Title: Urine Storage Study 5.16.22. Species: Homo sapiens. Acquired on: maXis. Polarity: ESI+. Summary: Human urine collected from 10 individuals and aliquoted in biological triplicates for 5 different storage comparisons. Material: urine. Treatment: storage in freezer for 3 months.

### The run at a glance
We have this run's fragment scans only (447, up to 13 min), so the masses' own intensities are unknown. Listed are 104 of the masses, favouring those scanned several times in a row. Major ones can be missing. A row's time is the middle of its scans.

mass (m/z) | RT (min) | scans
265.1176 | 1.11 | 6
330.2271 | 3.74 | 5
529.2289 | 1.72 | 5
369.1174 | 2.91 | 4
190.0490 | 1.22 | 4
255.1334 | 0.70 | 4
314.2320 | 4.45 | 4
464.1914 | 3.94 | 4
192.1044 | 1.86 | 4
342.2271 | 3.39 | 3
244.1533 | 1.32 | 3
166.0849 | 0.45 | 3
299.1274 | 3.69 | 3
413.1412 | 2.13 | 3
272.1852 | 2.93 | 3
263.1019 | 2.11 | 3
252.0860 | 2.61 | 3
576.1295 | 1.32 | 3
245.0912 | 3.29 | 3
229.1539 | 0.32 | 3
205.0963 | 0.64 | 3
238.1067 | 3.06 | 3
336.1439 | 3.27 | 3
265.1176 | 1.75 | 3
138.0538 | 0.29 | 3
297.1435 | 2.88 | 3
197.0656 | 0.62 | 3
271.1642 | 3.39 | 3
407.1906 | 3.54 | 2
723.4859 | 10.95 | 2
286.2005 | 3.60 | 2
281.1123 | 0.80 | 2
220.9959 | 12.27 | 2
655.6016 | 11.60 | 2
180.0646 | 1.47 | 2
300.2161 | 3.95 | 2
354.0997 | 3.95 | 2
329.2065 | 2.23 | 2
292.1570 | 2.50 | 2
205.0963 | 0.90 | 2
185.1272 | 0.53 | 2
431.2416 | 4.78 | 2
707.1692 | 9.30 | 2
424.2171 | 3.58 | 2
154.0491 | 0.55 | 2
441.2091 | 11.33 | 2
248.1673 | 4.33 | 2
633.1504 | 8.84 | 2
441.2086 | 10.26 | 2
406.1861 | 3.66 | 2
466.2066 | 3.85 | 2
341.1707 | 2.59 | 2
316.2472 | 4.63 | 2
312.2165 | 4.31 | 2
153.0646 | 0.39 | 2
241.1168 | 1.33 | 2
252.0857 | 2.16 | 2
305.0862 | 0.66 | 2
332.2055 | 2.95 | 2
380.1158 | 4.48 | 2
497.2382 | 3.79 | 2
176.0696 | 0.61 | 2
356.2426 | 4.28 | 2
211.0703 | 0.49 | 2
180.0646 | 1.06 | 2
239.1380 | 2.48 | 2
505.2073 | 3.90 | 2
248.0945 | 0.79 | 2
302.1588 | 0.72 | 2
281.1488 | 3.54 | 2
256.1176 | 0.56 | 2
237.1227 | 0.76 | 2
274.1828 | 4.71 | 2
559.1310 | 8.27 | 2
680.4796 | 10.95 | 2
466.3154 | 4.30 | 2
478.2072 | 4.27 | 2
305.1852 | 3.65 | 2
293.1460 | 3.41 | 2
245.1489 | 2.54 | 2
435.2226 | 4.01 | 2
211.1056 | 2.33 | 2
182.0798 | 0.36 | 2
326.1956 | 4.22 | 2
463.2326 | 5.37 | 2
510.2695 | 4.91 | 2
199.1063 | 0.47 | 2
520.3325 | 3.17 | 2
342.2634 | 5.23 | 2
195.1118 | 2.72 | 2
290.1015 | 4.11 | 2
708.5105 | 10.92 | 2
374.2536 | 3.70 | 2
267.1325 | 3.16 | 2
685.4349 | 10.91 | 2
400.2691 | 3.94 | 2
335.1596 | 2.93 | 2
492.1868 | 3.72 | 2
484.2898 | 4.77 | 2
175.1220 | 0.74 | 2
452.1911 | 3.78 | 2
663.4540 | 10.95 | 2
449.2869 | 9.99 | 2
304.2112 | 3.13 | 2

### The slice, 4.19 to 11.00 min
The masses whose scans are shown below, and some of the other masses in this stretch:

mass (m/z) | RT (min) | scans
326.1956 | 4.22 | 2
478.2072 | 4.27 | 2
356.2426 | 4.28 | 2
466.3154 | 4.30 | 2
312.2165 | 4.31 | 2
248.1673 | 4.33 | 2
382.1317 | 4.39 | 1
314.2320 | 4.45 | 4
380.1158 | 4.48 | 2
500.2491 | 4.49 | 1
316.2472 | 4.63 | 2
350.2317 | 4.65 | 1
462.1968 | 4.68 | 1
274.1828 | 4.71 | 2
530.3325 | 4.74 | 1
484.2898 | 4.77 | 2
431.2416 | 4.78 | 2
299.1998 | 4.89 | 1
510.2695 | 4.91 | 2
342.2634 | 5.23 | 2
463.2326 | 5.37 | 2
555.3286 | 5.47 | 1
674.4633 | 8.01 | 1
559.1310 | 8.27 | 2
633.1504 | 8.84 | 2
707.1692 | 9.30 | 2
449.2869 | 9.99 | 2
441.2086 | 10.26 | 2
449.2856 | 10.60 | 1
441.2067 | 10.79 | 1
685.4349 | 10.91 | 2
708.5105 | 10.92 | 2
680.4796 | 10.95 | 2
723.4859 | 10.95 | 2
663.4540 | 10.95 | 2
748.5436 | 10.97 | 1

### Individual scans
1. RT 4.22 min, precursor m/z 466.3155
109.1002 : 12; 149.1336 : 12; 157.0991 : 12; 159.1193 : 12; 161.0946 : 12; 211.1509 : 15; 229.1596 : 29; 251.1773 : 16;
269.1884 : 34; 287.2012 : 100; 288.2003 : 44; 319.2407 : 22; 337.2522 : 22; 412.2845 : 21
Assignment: Composition C26H44NO6+; not identified further. A better scan would help confirm this.

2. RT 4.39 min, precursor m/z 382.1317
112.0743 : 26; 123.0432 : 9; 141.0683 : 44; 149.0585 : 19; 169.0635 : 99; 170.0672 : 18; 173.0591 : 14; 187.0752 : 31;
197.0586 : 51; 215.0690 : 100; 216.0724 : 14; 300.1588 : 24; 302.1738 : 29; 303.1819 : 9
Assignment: Neutral losses: SO3 to 302.1738. Small ions: 141.0683 C11H9+. Ranked ion formulas (unconfirmed): C18H24NO6S+ 0.30. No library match.

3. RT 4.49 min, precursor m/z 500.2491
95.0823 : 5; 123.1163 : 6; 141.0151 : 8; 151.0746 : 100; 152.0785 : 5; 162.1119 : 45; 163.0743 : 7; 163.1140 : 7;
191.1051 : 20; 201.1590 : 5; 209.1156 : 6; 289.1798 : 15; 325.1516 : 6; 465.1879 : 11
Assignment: Composition C24H38NO10+; not identified further. A better scan would help confirm this.
Assigned peaks: m/z 209.1156 C12H17O3+; m/z 191.1051 C12H15O2+; m/z 163.0743 C10H11O2+; m/z 162.1119 C7H16NO3+; m/z 151.0746 C9H11O2+; m/z 123.1163 C9H15+

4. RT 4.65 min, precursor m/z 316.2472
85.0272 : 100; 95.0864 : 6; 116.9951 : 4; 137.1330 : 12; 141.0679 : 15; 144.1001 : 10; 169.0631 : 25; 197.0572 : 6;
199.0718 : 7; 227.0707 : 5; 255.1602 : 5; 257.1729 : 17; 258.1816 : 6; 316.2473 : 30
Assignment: CAR 10:0, C17H33NO4, [M+H]+; acylcarnitine by its class-specific fragments.
Assigned peaks: m/z 316.2473 C17H34NO4+ precursor; m/z 257.1729 C14H25O4+ (loss of C3H9N); m/z 144.1001 C7H14NO2+; m/z 141.0679 C11H9+; m/z 85.0272 C4H5O2+

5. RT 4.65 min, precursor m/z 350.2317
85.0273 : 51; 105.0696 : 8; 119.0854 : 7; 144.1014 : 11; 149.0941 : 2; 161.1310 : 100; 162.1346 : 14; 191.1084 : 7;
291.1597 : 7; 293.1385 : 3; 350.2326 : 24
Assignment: Ion C20H32NO4+, likely [M+H]+ of C20H31NO4; structure open. Likely class: Fatty Acyls.
Ranked candidates for C20H31NO4 [M+H]+: 15% CC(C)Cc1ccc(C(C)C(=O)OC(CC(=O)[O-])C[N+](C)(C)C)cc1 (in silico); 85% none of these
Assigned peaks: m/z 350.2326 C20H32NO4+ precursor; m/z 161.1310 C12H17+; m/z 144.1014 C7H14NO2+; m/z 119.0854 C9H11+; m/z 105.0696 C8H9+; m/z 85.0273 C4H5O2+

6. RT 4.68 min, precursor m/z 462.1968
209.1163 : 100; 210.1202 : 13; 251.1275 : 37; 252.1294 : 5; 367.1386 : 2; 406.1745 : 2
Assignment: Composition C20H32NO11+; not identified further.
Assigned peaks: m/z 209.1163 C12H17O3+

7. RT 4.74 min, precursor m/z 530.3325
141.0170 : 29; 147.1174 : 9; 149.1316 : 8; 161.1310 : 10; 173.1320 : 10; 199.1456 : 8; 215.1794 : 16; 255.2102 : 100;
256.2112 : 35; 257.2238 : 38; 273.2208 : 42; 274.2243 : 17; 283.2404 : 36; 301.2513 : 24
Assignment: Ion C27H48NO9+, likely [M+NH4]+ of C27H44O9; structure open.
Assigned peaks: m/z 301.2513 C21H33O+; m/z 283.2404 C21H31+; m/z 273.2208 C19H29O+; m/z 257.2238 C19H29+; m/z 255.2102 C19H27+; m/z 199.1456 C15H19+; m/z 173.1320 C13H17+; m/z 161.1310 C12H17+; m/z 149.1316 C11H17+; m/z 141.0170 C6H5O4+

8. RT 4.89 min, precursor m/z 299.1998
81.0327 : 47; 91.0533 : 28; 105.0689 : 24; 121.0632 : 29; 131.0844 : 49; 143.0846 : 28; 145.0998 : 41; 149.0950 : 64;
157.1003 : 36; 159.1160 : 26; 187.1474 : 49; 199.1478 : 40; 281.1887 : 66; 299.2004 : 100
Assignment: Composition C20H27O2+; not identified further.
Assigned peaks: m/z 299.2004 C20H27O2+ precursor; m/z 281.1887 C20H25O+ (loss of H2O); m/z 199.1478 C15H19+; m/z 187.1474 C14H19+; m/z 159.1160 C12H15+; m/z 157.1003 C12H13+; m/z 149.0950 C10H13O+; m/z 145.0998 C11H13+; m/z 143.0846 C11H11+; m/z 131.0844 C10H11+; m/z 121.0632 C8H9O+; m/z 105.0689 C8H9+; m/z 91.0533 C7H7+; m/z 81.0327 C5H5O+

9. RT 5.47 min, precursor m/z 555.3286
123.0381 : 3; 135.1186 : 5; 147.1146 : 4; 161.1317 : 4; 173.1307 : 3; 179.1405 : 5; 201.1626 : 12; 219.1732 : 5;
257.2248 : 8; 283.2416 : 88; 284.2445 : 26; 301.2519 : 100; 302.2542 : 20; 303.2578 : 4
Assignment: Ion C28H47N2O9+, likely [M+NH4]+ of C28H43NO9; structure open.
Ranked candidates for C28H43NO9 [M+NH4]+: 13% CC(=O)C1CCC2C3CCC4CC(OC(=O)NC5OC(C(=O)O)C(O)C(O)C5O)CCC4(C)C3CCC12C (in silico); 87% none of these
Assigned peaks: m/z 301.2519 C21H33O+; m/z 283.2416 C21H31+; m/z 257.2248 C19H29+; m/z 219.1732 C15H23O+; m/z 201.1626 C15H21+; m/z 179.1405 C12H19O+; m/z 161.1317 C12H17+; m/z 147.1146 C11H15+

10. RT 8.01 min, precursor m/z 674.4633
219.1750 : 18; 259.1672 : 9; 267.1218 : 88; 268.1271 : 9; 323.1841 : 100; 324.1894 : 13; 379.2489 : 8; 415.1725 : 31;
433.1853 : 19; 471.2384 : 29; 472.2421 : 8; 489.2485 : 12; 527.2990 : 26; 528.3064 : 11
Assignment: Likely CC(C)(C)c1cc(CCC(=O)OCC(CO)(CO)COC(=O)CCc2cc(C(C)(C)C)c(O)c(C(C)(C)C)c2)cc(C(C)(C)C)c1O (C39H60O8, [M+NH4]+). Likely class: Benzene and substituted derivatives.
Ranked candidates for C39H60O8 [M+NH4]+: 75% CC(C)(C)c1cc(CCC(=O)OCC(CO)(CO)COC(=O)CCc2cc(C(C)(C)C)c(O)c(C(C)(C)C)c2)cc(C(C)(C)C)c1O; 25% none of these
Assigned peaks: m/z 433.1853 C23H29O8+; m/z 323.1841 C18H27O5+; m/z 267.1218 C14H19O5+; m/z 259.1672 C17H23O2+

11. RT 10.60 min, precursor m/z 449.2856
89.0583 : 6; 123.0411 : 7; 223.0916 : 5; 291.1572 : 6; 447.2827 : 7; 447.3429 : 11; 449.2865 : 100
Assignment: Composition C24H42NaO6+; not identified further. This ion alone may not settle the call.

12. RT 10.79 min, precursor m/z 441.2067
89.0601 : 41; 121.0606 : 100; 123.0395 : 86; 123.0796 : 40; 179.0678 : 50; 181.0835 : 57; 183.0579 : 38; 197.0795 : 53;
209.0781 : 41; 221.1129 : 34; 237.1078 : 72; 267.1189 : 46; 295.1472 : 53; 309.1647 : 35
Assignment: Neutral losses: C5H8O4 to 309.1647, C6H10O4 to 295.1472. Small ions: 89.0601 C4H9O2+. No confident formula. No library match.

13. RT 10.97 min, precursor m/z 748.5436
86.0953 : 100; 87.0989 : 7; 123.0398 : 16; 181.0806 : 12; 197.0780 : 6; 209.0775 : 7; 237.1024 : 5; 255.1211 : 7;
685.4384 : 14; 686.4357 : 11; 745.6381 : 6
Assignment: Small ions: 86.0953 C5H12N+. Ranked ion formulas (unconfirmed): C38H80NNaO9P+ 0.17. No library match.

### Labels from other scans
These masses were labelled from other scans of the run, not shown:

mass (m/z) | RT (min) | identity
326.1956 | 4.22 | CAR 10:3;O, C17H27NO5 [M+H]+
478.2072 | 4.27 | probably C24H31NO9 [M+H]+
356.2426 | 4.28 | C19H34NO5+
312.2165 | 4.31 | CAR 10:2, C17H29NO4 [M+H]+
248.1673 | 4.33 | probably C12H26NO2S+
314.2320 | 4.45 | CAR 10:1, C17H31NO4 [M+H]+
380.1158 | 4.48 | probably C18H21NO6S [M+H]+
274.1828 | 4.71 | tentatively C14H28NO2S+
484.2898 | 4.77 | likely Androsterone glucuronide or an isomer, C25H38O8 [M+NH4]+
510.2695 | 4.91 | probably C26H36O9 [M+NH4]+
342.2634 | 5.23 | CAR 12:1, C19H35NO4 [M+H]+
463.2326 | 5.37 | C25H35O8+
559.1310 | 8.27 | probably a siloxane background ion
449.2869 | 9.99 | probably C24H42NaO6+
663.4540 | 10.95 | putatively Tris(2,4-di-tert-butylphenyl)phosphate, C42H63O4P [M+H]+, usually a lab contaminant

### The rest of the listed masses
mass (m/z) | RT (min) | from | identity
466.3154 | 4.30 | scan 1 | probably C26H44NO6+
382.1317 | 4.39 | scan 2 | unknown
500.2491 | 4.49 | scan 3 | probably C24H38NO10+
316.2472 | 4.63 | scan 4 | CAR 10:0, C17H33NO4 [M+H]+
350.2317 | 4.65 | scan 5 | probably C20H31NO4 [M+H]+
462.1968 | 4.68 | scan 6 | C20H32NO11+
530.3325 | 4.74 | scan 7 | probably C27H44O9 [M+NH4]+
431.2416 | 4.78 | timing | probably [M+H-2H2O]+ of the molecule that gives 484.2898 (likely Androsterone glucuronide or an isomer)
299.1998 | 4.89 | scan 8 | C20H27O2+
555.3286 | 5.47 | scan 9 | probably C28H43NO9 [M+NH4]+
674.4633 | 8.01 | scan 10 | likely CC(C)(C)c1cc(CCC(=O)OCC(CO)(CO)COC(=O)CCc2cc(C(C)(C)C)c(O)c(C(C)(C)C)c2)cc(C(C)(C)C)c1O, C39H60O8 [M+NH4]+, usually a lab contaminant
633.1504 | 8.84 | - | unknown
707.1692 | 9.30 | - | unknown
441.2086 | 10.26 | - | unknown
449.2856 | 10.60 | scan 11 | probably C24H42NaO6+
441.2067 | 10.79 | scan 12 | unknown
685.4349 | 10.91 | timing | probably [M+Na]+ of the molecule that gives 663.4540 (putatively Tris(2,4-di-tert-butylphenyl)phosphate), usually a lab contaminant
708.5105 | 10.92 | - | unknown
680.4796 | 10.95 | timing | probably [M+NH4]+ of the molecule that gives 663.4540 (putatively Tris(2,4-di-tert-butylphenyl)phosphate), usually a lab contaminant
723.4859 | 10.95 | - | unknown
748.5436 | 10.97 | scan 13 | unknown

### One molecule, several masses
- At 4.77 min, 2 masses probably come from one molecule, likely Androsterone glucuronide or an isomer (C25H38O8): 484.2898 [M+NH4]+ and 431.2416 [M+H-2H2O]+.
- At 10.95 min, 3 masses probably come from one molecule, putatively Tris(2,4-di-tert-butylphenyl)phosphate (C42H63O4P), usually a lab contaminant: 663.4540 [M+H]+, 685.4349 [M+Na]+ and 680.4796 [M+NH4]+.